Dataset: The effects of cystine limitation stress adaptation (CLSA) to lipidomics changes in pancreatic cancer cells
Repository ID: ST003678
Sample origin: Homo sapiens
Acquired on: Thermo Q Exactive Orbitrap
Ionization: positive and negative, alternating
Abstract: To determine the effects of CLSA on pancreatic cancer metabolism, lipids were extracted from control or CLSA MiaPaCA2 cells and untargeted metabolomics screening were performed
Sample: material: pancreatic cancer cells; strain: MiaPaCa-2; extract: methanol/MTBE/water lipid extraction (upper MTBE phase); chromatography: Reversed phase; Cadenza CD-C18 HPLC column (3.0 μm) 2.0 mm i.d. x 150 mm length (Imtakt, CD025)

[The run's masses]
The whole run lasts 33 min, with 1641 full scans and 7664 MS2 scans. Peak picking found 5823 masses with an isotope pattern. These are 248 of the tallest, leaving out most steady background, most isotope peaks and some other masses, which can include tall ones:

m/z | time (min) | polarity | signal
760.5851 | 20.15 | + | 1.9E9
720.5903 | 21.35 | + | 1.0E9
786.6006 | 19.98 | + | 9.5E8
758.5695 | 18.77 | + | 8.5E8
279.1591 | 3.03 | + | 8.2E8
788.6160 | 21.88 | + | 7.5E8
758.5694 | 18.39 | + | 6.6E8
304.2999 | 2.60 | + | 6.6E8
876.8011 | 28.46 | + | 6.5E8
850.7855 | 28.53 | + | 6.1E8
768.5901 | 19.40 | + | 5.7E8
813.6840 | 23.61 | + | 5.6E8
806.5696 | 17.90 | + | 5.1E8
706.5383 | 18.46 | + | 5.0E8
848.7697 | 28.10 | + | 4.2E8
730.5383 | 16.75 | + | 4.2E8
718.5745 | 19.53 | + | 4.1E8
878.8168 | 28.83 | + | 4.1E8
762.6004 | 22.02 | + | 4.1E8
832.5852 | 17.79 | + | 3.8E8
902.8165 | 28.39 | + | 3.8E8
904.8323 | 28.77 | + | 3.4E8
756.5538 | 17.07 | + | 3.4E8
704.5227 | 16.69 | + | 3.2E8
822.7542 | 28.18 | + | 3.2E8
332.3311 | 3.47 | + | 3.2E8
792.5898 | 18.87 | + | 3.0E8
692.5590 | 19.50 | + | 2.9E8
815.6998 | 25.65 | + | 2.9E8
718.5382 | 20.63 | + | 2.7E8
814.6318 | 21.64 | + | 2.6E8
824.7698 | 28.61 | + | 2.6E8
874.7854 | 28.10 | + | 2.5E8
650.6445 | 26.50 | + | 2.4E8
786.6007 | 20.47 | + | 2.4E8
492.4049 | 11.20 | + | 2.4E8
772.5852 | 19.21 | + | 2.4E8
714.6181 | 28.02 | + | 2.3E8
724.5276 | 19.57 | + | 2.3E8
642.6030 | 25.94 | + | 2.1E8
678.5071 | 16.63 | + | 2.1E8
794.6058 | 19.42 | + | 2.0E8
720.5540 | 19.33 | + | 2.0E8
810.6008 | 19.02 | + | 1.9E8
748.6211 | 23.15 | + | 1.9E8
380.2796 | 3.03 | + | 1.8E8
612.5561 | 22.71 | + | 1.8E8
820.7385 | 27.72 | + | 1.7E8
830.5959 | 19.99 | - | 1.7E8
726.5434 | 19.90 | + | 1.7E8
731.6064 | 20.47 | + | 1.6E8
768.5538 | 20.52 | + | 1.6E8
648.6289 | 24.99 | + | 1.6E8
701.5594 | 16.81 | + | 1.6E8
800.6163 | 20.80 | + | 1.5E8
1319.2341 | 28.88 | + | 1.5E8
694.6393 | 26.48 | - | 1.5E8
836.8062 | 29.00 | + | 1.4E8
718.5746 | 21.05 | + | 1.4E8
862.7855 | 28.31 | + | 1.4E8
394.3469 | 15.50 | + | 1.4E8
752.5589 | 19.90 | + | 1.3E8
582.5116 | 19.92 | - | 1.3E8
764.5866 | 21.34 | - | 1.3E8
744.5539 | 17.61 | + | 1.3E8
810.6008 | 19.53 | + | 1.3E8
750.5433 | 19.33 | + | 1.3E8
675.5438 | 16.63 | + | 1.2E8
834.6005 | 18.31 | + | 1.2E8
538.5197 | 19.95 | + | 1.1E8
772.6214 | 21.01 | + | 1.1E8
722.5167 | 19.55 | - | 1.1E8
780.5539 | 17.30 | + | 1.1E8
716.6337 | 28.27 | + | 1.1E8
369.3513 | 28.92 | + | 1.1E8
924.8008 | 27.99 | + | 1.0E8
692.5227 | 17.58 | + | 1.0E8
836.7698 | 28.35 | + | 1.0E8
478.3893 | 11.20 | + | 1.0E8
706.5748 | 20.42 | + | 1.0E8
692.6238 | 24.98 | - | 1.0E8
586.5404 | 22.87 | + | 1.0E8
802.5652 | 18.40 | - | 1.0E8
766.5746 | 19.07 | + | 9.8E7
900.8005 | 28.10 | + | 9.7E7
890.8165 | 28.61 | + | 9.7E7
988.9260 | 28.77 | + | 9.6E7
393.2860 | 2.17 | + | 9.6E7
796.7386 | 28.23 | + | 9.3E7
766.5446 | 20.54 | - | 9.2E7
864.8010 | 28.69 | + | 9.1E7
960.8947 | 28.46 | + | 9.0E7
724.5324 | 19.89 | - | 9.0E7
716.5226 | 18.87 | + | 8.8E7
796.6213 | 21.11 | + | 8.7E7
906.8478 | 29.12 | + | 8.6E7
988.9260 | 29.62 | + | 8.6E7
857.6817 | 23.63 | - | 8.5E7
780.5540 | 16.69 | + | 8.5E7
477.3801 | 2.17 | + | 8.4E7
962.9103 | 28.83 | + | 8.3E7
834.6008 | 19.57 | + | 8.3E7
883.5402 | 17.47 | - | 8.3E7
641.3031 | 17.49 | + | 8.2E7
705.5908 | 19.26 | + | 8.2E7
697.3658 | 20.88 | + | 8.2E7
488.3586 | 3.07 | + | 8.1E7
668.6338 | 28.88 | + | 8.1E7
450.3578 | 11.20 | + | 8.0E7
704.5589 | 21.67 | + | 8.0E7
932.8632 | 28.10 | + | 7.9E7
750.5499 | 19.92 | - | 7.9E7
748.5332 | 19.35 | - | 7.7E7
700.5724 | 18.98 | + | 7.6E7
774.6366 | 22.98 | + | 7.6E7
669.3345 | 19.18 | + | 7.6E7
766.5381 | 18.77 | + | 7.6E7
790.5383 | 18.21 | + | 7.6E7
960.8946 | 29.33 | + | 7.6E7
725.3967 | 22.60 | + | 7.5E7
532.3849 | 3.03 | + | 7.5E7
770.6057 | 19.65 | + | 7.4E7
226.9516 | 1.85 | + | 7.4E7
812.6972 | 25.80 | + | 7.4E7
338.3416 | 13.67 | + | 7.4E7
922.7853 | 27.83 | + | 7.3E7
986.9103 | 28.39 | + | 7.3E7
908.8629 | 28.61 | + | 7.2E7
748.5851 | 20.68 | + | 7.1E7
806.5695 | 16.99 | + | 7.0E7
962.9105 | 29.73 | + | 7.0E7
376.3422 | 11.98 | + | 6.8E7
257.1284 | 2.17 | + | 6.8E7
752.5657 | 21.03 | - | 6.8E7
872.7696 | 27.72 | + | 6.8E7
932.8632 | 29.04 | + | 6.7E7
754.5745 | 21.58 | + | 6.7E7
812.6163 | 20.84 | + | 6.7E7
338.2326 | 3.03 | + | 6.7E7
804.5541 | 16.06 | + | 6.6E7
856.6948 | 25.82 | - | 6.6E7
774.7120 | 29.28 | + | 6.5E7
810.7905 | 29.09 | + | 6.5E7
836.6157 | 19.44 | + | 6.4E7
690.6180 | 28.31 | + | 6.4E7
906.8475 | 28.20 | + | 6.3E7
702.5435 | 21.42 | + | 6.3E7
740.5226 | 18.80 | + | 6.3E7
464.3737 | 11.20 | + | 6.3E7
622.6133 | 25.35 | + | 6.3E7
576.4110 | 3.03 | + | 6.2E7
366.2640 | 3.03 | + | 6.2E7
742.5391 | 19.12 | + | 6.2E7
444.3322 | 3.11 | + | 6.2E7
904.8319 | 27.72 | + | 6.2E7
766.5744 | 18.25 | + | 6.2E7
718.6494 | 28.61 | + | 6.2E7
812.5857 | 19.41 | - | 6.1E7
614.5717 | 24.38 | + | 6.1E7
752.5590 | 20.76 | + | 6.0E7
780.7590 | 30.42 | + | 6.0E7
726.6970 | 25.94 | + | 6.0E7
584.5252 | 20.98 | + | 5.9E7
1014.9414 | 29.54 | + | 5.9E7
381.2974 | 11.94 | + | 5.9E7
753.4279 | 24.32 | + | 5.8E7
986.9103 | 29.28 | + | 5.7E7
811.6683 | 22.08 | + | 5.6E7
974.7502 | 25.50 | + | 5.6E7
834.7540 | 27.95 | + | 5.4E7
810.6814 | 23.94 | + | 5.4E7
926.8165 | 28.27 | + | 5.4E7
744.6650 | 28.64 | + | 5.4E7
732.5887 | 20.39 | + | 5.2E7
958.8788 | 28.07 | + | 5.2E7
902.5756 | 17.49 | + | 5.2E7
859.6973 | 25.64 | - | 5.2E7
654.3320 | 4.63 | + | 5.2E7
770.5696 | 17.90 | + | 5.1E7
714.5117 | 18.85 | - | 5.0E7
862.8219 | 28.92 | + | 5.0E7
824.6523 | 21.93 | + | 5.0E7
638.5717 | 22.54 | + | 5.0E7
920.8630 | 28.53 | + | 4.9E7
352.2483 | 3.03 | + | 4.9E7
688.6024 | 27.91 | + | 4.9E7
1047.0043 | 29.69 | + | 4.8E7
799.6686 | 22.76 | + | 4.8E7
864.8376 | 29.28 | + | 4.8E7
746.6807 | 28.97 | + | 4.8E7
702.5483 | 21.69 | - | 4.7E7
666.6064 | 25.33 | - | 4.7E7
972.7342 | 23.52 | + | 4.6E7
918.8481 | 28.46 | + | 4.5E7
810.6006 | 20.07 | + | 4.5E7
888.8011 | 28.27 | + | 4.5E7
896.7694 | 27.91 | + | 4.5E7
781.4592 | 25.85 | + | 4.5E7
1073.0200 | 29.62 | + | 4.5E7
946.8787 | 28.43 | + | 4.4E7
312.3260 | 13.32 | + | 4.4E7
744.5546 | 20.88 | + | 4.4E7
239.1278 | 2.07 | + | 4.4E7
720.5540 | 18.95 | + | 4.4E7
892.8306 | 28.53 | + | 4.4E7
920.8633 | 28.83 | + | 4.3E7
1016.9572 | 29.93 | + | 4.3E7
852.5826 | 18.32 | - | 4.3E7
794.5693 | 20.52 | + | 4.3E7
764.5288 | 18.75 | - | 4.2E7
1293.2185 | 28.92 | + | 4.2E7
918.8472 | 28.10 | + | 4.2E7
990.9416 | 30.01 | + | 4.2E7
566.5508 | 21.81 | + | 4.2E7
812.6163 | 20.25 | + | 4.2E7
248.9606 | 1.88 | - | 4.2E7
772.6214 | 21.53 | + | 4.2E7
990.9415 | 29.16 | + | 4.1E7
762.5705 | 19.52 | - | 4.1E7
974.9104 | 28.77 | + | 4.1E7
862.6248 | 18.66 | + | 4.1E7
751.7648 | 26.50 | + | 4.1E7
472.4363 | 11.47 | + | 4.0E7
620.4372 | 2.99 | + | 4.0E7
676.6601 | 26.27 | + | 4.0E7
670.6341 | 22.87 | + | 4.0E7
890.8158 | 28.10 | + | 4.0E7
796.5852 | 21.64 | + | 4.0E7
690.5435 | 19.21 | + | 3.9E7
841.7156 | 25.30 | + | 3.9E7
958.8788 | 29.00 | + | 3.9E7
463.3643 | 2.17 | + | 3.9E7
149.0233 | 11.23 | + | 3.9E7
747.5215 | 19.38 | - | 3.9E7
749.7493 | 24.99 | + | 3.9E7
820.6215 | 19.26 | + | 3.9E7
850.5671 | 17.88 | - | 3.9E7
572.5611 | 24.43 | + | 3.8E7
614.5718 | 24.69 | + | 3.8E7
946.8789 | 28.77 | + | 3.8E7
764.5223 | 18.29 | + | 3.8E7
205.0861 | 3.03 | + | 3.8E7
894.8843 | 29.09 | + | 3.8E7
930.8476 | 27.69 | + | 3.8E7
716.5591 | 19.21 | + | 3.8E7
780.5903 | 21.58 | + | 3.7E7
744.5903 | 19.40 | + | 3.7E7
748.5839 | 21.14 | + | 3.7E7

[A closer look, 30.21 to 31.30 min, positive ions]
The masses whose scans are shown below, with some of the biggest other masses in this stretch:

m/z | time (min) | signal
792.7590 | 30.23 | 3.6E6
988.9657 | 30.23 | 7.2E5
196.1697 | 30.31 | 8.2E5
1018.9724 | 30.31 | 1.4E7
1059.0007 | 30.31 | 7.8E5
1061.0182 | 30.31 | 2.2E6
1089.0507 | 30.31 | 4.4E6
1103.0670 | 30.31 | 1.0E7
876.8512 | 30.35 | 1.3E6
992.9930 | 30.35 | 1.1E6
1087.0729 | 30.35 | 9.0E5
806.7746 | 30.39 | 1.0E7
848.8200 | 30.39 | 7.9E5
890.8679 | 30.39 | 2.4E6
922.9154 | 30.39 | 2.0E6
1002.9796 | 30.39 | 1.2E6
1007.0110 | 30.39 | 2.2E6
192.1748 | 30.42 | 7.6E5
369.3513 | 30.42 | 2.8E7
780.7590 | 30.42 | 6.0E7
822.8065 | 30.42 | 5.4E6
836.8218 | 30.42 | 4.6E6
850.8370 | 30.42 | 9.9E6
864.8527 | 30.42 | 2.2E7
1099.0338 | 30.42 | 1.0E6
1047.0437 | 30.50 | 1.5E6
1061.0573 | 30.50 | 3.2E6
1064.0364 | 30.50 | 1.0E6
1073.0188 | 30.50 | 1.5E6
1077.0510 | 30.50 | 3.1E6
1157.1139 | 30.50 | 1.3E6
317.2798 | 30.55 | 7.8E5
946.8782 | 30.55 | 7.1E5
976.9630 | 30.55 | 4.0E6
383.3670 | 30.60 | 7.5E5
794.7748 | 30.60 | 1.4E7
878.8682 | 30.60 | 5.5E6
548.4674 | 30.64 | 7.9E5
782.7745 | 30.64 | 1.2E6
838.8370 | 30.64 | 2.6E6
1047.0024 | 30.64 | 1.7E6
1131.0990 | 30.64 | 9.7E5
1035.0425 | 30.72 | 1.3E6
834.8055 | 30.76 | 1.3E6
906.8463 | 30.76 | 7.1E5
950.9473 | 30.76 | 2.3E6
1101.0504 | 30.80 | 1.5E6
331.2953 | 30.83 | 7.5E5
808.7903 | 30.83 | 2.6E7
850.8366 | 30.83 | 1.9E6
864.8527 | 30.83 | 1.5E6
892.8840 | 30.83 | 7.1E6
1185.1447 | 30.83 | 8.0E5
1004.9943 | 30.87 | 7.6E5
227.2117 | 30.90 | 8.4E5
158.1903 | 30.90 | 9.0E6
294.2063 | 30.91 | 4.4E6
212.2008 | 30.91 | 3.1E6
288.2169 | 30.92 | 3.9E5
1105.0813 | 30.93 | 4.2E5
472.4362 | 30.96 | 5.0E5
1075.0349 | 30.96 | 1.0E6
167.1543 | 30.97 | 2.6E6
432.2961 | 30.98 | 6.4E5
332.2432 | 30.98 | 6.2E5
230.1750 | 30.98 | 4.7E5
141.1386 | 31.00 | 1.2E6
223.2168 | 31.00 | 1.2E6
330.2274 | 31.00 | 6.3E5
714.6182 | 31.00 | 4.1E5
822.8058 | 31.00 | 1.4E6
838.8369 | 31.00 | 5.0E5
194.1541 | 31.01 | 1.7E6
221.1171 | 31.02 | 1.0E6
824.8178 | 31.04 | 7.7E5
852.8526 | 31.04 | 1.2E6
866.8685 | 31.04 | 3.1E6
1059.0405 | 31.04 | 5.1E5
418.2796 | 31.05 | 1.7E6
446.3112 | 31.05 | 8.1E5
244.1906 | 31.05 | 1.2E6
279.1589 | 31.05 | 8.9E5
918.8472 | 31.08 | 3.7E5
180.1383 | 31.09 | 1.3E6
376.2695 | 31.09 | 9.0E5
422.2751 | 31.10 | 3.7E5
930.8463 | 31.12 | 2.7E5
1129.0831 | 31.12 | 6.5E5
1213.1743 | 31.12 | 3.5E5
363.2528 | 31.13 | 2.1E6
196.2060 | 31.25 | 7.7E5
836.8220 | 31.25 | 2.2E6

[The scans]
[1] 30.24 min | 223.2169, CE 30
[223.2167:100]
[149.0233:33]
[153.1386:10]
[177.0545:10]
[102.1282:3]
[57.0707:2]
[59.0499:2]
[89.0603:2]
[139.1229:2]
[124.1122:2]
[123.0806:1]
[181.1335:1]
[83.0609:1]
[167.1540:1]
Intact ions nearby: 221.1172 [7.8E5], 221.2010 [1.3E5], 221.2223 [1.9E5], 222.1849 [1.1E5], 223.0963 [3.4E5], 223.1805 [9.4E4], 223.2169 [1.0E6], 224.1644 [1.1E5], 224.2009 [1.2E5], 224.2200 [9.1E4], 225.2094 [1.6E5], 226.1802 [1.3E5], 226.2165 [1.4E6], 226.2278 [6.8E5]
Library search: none. Formula: undetermined. Fragments with one fitting formula: 153.1386 C9H17N2+, 139.1229 C8H15N2+, 102.1282 C6H16N+, 57.0707 C4H9+.

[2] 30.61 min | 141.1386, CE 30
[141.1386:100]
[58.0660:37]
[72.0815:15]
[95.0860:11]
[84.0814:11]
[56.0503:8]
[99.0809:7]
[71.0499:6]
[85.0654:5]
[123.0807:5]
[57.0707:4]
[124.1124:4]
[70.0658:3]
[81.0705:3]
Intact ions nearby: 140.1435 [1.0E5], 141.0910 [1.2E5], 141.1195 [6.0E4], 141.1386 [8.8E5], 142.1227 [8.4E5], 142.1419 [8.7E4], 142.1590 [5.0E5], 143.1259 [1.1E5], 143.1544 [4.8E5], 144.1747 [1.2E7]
Composition C8H17N2+; not identified further. Confidence 0.99.
Annotated peaks: 56.0503 C3H6N+; 57.0707 C4H9+; 58.0660 C3H8N+; 70.0658 C4H8N+; 72.0815 C4H10N+; 81.0705 C6H9+; 84.0814 C5H10N+; 95.0860 C7H11+; 124.1124 C8H14N+; 141.1386 precursor

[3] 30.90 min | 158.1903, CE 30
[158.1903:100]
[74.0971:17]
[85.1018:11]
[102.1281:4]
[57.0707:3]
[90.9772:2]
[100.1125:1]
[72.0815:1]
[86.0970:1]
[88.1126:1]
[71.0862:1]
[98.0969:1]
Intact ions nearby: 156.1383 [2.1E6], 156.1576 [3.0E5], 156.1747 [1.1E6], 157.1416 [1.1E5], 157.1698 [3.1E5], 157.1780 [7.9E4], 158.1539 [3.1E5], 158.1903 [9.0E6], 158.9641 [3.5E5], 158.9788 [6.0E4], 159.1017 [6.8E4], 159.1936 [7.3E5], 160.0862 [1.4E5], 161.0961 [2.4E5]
C10H24N+; most likely C10H23N as [M+H]+. No structure assigned. Confidence 0.99. Class: Organonitrogen compounds.
Chance of each structure for C10H23N [M+H]+: N-butyl-3-methylpentan-2-amine, CCCCNC(C)C(C)CC 0.09; N-butan-2-yl-3-methylpentan-2-amine, CCC(C)NC(C)C(C)CC 0.08; none of these 0.83
Annotated peaks: 57.0707 C4H9+; 71.0862 C5H11+; 72.0815 C4H10N+; 74.0971 C4H12N+; 85.1018 C6H13+; 86.0970 C5H12N+; 88.1126 C5H14N+; 100.1125 C6H14N+; 102.1281 C6H16N+; 158.1903 precursor

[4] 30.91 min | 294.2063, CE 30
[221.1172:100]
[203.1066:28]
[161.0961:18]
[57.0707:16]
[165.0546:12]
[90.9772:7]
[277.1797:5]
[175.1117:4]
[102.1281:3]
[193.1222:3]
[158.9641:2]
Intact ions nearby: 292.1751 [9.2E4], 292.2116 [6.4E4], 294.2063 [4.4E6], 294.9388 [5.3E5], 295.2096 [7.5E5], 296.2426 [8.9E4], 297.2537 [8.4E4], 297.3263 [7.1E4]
Composition C17H28NO3+; not identified further. Confidence 1.00. Class: Benzene and substituted derivatives.
Annotated peaks: 57.0707 C4H9+; 161.0961 C11H13O+; 165.0546 C9H9O3+; 175.1117 C12H15O+; 221.1172 C13H17O3+; 277.1797 C17H25O3+

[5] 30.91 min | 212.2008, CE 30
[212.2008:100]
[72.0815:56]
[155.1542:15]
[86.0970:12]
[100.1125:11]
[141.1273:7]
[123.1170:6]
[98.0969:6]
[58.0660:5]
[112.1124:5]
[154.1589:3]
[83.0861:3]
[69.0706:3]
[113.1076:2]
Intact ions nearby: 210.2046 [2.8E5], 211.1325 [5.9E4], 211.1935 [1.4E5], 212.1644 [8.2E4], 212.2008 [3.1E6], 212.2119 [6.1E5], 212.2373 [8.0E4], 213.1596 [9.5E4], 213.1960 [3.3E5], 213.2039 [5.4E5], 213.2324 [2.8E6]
Composition C13H26NO+; not identified further. Confidence 0.99.
Annotated peaks: 58.0660 C3H8N+; 69.0706 C5H9+; 72.0815 C4H10N+; 83.0861 C6H11+; 86.0970 C5H12N+; 98.0969 C6H12N+; 100.1125 C6H14N+; 112.1124 C7H14N+; 123.1170 C9H15+; 141.1273 C9H17O+; 154.1589 C10H20N+; 212.2008 precursor

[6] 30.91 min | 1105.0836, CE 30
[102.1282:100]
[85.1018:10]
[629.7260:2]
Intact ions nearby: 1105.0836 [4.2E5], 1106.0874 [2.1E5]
Ion formula probably C71H142NO6+. Confidence 0.71.
Annotated peaks: 85.1018 C6H13+

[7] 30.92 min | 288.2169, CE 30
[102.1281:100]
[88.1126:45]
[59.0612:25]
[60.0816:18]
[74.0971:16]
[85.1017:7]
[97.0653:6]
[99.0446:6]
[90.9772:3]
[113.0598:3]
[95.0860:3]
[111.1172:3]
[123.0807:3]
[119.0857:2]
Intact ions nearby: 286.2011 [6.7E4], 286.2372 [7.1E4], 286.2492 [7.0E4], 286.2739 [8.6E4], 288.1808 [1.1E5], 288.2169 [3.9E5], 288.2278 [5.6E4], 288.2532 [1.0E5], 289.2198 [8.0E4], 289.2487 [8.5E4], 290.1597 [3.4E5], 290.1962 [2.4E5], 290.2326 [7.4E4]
Composition C15H30NO4+; not identified further. Confidence 0.90.
Annotated peaks: 85.1017 C6H13+; 97.0653 C6H9O+; 99.0446 C5H7O2+

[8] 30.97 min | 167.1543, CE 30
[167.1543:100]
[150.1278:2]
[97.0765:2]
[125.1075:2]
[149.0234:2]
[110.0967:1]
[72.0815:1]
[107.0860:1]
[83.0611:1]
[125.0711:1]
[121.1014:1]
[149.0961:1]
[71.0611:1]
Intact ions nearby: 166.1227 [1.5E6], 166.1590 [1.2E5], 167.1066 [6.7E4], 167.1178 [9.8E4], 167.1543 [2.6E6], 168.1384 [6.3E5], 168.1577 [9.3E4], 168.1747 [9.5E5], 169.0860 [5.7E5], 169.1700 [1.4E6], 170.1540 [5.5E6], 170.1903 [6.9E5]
Composition C10H19N2+; not identified further. Confidence 0.94.
Annotated peaks: 71.0611 C3H7N2+; 72.0815 C4H10N+; 83.0611 C4H7N2+; 97.0765 C5H9N2+; 107.0860 C8H11+; 110.0967 C7H12N+; 121.1014 C9H13+; 125.1075 C7H13N2+; 150.1278 C10H16N+; 167.1543 precursor

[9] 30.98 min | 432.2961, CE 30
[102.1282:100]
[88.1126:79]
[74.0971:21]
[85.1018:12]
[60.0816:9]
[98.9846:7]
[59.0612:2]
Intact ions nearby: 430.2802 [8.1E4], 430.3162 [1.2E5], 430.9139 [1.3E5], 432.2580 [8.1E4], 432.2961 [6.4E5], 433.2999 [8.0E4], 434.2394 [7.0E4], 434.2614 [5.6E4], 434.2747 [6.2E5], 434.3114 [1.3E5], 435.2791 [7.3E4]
Ion formula probably C22H42NO7+. Confidence 0.50.
Annotated peaks: 85.1018 C6H13+

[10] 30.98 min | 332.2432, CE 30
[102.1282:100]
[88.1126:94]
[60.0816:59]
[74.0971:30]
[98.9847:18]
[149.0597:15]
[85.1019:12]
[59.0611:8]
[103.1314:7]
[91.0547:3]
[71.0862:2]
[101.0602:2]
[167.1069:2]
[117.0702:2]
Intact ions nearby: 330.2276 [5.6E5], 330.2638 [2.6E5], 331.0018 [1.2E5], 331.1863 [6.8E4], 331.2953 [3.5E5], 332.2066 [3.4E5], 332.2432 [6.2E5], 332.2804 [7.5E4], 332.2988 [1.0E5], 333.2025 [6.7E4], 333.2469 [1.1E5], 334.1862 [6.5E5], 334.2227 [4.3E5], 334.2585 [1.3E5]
Ion formula probably C17H34NO5+. Another ion of the same compound would help confirm this. Confidence 0.72.
Annotated peaks: 60.0816 C3H10N+; 74.0971 C4H12N+; 85.1019 C6H13+; 88.1126 C5H14N+; 102.1282 C6H16N+; 149.0597 C9H9O2+

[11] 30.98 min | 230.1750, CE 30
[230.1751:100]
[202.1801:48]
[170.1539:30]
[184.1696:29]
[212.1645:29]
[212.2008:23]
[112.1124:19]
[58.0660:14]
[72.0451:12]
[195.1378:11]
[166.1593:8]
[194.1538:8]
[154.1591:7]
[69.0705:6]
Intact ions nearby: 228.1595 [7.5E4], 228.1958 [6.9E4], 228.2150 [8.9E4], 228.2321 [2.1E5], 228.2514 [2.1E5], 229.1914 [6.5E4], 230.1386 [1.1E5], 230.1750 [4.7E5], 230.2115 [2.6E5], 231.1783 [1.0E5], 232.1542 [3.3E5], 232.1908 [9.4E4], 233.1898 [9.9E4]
Composition C12H24NO3+; not identified further. Confidence 0.97.
Annotated peaks: 58.0660 C3H8N+; 69.0705 C5H9+; 72.0451 C3H6NO+; 112.1124 C7H14N+; 154.1591 C10H20N+; 166.1593 C11H20N+; 170.1539 C10H20NO+; 184.1696 C11H22NO+; 194.1538 C12H20NO+; 195.1378 C12H19O2+; 202.1801 C11H24NO2+; 212.1645 C12H22NO2+; 230.1751 precursor

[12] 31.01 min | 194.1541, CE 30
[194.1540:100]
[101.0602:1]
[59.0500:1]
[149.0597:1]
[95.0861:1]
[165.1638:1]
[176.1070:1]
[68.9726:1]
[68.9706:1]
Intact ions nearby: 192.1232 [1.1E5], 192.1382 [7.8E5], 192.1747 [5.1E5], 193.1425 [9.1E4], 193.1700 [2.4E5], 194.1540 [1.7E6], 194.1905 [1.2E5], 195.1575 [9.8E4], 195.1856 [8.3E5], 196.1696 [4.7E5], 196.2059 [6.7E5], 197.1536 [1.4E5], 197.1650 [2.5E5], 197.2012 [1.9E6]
Composition C12H20NO+; not identified further.

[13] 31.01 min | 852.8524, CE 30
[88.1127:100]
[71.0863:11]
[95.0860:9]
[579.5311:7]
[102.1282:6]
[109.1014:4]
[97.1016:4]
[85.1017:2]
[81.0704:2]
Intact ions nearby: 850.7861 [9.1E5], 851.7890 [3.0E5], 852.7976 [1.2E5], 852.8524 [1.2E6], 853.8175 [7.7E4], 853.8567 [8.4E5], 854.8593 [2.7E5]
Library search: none. Formula: undetermined. Fragments with one fitting formula: 102.1282 C6H16N+, 95.0860 C7H11+, 88.1127 C5H14N+, 71.0863 C5H11+.

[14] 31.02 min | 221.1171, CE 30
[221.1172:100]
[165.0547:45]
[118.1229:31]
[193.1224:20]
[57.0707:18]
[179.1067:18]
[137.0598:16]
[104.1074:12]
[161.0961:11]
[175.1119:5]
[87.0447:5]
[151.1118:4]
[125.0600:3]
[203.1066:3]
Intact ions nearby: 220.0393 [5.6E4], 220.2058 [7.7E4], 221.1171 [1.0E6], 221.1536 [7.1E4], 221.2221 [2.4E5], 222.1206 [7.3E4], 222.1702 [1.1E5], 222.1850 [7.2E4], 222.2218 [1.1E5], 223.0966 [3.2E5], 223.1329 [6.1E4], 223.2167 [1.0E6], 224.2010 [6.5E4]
C13H17O3+; most likely C13H16O3 as [M+H]+. No structure assigned. Confidence 0.80.
Annotated peaks: 57.0707 C4H9+; 87.0447 C4H7O2+; 125.0600 C7H9O2+; 137.0598 C8H9O2+; 151.1118 C10H15O+; 161.0961 C11H13O+; 165.0547 C9H9O3+; 175.1119 C12H15O+; 179.1067 C11H15O2+; 193.1224 C12H17O2+; 203.1066 C13H15O2+; 221.1172 precursor

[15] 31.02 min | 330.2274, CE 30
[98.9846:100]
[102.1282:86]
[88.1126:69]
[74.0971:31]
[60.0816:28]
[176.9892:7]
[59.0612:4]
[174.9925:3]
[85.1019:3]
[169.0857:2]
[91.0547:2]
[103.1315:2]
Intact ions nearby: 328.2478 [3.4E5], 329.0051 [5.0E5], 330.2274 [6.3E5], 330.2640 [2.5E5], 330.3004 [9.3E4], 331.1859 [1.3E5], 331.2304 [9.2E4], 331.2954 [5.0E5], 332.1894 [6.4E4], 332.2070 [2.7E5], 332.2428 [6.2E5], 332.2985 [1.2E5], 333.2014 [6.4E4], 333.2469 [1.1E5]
Ion formula probably C17H32NO5+. Another ion of the same compound would help confirm this. Confidence 0.84.
Annotated peaks: 60.0816 C3H10N+; 74.0971 C4H12N+; 88.1126 C5H14N+; 102.1282 C6H16N+

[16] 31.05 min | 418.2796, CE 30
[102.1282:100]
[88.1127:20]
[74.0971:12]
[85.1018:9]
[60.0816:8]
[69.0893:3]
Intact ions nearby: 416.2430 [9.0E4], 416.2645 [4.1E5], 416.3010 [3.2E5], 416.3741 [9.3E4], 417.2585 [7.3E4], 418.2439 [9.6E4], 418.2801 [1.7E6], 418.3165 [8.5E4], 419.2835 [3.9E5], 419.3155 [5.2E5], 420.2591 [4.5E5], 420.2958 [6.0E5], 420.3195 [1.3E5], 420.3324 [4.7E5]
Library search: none. Tentative formulas, best first: C21H40NO7+, score 0.89. If C21H40NO7+: fragment formulas: 102.1282 C6H16N+, 88.1127 C5H14N+, 85.1018 C6H13+, 74.0971 C4H12N+, 60.0816 C3H10N+.

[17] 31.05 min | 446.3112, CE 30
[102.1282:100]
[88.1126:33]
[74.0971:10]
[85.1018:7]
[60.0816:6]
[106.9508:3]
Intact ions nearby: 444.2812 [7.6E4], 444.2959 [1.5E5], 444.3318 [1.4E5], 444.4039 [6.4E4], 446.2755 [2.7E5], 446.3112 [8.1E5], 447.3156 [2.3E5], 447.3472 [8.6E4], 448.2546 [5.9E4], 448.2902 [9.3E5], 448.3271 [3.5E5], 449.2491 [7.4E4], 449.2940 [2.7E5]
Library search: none. Tentative formulas, best first: C23H44NO7+, score 0.90. If C23H44NO7+: assigned product ions: 102.1282 C6H16N+, 88.1126 C5H14N+, 85.1018 C6H13+, 74.0971 C4H12N+, 60.0816 C3H10N+.

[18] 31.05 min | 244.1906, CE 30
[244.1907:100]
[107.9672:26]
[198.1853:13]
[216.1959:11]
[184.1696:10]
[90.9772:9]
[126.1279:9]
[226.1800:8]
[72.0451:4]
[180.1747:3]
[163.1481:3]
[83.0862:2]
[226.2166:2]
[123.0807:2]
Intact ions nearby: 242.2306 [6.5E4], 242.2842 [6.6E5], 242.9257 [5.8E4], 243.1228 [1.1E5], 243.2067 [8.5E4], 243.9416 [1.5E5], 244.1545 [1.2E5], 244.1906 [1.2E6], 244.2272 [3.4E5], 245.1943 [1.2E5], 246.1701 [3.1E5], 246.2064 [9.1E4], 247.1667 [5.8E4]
Composition C13H26NO3+; not identified further. Confidence 0.99.
Annotated peaks: 72.0451 C3H6NO+; 83.0862 C6H11+; 123.0807 C8H11O+; 126.1279 C8H16N+; 163.1481 C12H19+; 180.1747 C12H22N+; 184.1696 C11H22NO+; 198.1853 C12H24NO+; 216.1959 C12H26NO2+; 226.1800 C13H24NO2+; 244.1907 precursor

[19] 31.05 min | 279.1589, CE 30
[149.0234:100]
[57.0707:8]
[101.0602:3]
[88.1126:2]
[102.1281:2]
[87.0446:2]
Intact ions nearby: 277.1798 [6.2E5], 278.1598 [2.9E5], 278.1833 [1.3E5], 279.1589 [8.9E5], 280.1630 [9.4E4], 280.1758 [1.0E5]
C16H23O4+; most likely C16H22O4 as [M+H]+. No structure assigned. Confidence 0.98. Class: Benzene and substituted derivatives.
Annotated peaks: 57.0707 C4H9+; 149.0234 C8H5O3+

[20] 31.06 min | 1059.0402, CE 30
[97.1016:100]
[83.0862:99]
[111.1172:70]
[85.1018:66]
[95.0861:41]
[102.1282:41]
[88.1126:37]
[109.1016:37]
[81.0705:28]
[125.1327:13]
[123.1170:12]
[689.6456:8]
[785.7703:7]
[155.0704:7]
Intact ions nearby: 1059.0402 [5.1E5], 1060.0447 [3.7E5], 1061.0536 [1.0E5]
Ion formula probably C69H136NO5+. Confidence 0.72.
Annotated peaks: 81.0705 C6H9+; 83.0862 C6H11+; 85.1018 C6H13+; 95.0861 C7H11+; 97.1016 C7H13+; 109.1016 C8H13+; 111.1172 C8H15+; 123.1170 C9H15+; 125.1327 C9H17+; 155.0704 C8H11O3+; 689.6456 C45H85O4+

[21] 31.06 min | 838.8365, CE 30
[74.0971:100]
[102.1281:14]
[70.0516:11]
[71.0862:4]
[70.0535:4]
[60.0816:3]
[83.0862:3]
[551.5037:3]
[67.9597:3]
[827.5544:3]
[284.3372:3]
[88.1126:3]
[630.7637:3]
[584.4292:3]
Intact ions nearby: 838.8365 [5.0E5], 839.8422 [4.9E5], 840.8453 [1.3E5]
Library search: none. Formula: undetermined. Fragments with one fitting formula: 102.1281 C6H16N+, 74.0971 C4H12N+.

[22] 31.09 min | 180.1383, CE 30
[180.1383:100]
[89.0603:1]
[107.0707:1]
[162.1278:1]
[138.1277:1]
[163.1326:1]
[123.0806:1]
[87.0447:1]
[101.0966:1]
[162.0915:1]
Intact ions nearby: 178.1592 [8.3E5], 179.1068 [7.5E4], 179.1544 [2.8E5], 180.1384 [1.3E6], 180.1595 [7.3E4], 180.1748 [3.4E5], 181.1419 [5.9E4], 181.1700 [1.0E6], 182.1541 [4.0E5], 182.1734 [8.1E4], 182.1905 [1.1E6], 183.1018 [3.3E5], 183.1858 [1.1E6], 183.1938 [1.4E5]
Ion formula probably C11H18NO+.

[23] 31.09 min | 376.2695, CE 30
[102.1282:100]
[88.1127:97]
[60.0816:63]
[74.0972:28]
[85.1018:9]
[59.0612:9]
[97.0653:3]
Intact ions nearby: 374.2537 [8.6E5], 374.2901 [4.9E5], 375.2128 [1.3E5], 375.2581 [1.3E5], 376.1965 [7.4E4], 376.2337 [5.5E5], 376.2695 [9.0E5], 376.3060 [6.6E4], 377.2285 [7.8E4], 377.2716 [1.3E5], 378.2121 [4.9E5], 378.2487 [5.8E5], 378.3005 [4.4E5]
Ion formula probably C19H38NO6+. Confidence 0.60.
Annotated peaks: 85.1018 C6H13+

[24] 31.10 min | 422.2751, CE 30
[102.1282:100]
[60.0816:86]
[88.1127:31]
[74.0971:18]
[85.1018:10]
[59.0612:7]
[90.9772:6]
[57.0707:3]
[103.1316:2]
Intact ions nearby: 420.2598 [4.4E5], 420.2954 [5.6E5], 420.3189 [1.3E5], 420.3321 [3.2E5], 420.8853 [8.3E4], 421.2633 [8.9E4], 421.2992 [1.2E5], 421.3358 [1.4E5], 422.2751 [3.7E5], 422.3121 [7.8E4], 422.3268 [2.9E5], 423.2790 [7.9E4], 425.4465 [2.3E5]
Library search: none. Formula: undetermined. Fragments with one fitting formula: 102.1282 C6H16N+, 88.1127 C5H14N+, 85.1018 C6H13+, 74.0971 C4H12N+, 59.0612 C2H7N2+.

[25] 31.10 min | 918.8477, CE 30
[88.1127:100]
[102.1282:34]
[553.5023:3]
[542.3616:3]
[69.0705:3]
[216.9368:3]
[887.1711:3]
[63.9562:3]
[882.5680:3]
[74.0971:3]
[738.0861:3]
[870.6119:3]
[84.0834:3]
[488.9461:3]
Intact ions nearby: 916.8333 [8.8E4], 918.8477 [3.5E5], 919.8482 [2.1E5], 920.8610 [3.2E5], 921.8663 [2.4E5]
Ion formula probably C58H112NO6+. A better scan would help confirm this. Confidence 0.82.

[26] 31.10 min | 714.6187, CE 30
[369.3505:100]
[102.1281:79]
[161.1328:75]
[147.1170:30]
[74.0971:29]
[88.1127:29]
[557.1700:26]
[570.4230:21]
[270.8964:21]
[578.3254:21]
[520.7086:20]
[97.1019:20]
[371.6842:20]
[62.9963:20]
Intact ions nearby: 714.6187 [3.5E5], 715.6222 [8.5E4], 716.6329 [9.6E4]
Ion formula probably C49H80NO2+. Confidence 0.76. Class: Steroids and steroid derivatives.
Annotated peaks: 97.1019 C7H13+; 147.1170 C11H15+; 161.1328 C12H17+; 369.3505 C27H45+

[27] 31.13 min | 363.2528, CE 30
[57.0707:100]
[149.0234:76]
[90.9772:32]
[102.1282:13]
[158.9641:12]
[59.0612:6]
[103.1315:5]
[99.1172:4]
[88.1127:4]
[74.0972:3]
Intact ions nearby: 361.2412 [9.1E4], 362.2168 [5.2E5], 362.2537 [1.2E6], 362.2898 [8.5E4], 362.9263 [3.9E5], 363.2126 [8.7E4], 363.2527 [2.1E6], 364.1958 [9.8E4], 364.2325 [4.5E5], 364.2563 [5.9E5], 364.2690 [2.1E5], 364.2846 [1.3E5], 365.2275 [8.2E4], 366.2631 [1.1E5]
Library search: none. Formula: undetermined. Fragments with one fitting formula: 102.1282 C6H16N+, 59.0612 C2H7N2+.

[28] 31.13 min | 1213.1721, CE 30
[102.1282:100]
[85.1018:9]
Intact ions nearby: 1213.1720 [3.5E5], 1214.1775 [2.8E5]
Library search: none. Formula: undetermined. Fragments with one fitting formula: 102.1282 C6H16N+, 85.1018 C6H13+.

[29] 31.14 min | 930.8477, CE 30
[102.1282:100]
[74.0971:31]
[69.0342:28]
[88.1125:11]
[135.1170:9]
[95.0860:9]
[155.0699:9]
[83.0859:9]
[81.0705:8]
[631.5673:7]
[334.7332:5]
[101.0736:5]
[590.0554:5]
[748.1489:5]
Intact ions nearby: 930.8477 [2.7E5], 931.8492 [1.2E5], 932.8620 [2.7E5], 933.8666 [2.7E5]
Ion formula probably C59H112NO6+. Confidence 0.79. Class: Glycerolipids.
Annotated peaks: 69.0342 C4H5O+; 81.0705 C6H9+; 83.0859 C6H11+; 95.0860 C7H11+; 135.1170 C10H15+; 155.0699 C8H11O3+; 631.5673 C41H75O4+

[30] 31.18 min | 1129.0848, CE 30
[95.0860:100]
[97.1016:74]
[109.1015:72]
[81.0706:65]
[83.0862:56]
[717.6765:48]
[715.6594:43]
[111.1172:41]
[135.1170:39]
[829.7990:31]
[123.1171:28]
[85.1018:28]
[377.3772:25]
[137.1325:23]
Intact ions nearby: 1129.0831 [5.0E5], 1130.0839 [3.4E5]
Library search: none. Formula: undetermined. Fragments with one fitting formula: 137.1325 C10H17+, 135.1170 C10H15+, 123.1171 C9H15+, 111.1172 C8H15+, 109.1015 C8H13+, 97.1016 C7H13+, 95.0860 C7H11+, 85.1018 C6H13+, 83.0862 C6H11+, 81.0706 C6H9+.

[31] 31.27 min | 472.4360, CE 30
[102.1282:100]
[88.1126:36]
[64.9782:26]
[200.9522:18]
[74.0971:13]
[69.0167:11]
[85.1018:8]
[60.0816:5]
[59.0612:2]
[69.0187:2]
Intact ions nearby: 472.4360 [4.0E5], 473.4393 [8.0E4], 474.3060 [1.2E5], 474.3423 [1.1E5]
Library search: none. Tentative formulas, best first: C28H58NO4+, score 0.84. If C28H58NO4+: fragments: 102.1282 C6H16N+, 88.1126 C5H14N+, 85.1018 C6H13+, 74.0971 C4H12N+, 60.0816 C3H10N+.

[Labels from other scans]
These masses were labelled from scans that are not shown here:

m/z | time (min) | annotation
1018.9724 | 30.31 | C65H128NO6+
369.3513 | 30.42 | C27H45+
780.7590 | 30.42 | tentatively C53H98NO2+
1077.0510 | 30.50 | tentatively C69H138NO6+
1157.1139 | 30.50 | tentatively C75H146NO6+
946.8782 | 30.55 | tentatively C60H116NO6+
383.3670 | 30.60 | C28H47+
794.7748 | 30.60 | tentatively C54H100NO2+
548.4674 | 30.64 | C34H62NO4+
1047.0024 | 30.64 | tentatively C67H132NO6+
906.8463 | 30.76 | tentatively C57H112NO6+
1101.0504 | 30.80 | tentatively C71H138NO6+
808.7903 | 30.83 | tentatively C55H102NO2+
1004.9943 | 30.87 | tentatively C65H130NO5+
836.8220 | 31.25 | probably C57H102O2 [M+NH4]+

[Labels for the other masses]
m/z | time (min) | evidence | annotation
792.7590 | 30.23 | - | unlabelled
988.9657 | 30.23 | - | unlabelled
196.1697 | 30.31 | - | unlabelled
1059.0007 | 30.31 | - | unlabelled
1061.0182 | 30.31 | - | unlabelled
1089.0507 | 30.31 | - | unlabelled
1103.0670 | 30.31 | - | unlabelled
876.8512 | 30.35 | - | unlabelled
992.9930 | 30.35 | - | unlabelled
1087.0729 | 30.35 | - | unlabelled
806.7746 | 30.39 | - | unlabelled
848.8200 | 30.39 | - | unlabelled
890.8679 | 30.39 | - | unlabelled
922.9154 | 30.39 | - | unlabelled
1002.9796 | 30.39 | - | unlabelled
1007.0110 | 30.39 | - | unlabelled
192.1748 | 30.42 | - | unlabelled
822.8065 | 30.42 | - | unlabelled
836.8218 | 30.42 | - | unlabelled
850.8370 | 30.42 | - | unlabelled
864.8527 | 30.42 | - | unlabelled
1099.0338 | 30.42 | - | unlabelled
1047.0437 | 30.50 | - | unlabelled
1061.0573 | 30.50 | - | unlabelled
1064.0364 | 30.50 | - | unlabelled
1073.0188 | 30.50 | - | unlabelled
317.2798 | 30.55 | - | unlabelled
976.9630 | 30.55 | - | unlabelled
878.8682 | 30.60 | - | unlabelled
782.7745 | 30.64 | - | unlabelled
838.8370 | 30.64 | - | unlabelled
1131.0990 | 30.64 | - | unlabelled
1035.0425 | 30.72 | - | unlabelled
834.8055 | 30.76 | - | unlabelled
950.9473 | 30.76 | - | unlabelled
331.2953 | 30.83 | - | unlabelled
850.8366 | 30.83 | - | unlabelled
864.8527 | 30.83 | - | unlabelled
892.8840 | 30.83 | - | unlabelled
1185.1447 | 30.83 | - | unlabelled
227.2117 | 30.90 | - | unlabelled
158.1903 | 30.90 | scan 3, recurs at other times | probably C10H23N [M+H]+ (perhaps background, or a peak's tail)
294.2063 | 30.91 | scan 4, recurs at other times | C17H28NO3+ (perhaps background, or a peak's tail)
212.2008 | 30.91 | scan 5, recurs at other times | C13H26NO+ (perhaps background, or a peak's tail)
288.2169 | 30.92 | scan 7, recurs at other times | C15H30NO4+ (perhaps background, or a peak's tail)
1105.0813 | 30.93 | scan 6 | tentatively C71H142NO6+
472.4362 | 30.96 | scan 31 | unlabelled
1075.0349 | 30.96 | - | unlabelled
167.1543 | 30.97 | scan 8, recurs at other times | C10H19N2+ (perhaps background, or a peak's tail)
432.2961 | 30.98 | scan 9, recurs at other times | tentatively C22H42NO7+ (perhaps background, or a peak's tail)
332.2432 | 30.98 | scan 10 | tentatively C17H34NO5+
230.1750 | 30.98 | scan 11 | C12H24NO3+
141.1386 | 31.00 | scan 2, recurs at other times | C8H17N2+ (perhaps background, or a peak's tail)
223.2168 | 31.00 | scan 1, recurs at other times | unlabelled (perhaps background, or a peak's tail)
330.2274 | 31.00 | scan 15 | tentatively C17H32NO5+
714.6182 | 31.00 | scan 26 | tentatively C49H80NO2+
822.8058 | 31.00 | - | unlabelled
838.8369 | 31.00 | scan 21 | unlabelled
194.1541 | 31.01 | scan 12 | probably C12H20NO+
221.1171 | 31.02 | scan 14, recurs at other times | probably C13H16O3 [M+H]+ (perhaps background, or a peak's tail)
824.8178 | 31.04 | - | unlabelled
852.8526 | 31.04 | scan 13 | unlabelled
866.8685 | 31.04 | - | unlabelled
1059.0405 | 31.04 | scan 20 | tentatively C69H136NO5+
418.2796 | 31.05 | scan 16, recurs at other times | unlabelled (perhaps background, or a peak's tail)
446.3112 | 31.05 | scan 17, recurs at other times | unlabelled (perhaps background, or a peak's tail)
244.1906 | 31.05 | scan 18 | C13H26NO3+
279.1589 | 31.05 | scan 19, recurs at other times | probably C16H22O4 [M+H]+ (perhaps background, or a peak's tail)
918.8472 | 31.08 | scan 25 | tentatively C58H112NO6+
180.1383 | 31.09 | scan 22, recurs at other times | tentatively C11H18NO+ (perhaps background, or a peak's tail)
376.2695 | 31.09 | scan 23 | tentatively C19H38NO6+
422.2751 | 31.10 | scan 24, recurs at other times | unlabelled (perhaps background, or a peak's tail)
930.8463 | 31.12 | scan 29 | tentatively C59H112NO6+
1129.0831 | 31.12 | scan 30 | unlabelled
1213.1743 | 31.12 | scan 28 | unlabelled
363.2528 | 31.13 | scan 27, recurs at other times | unlabelled (perhaps background, or a peak's tail)
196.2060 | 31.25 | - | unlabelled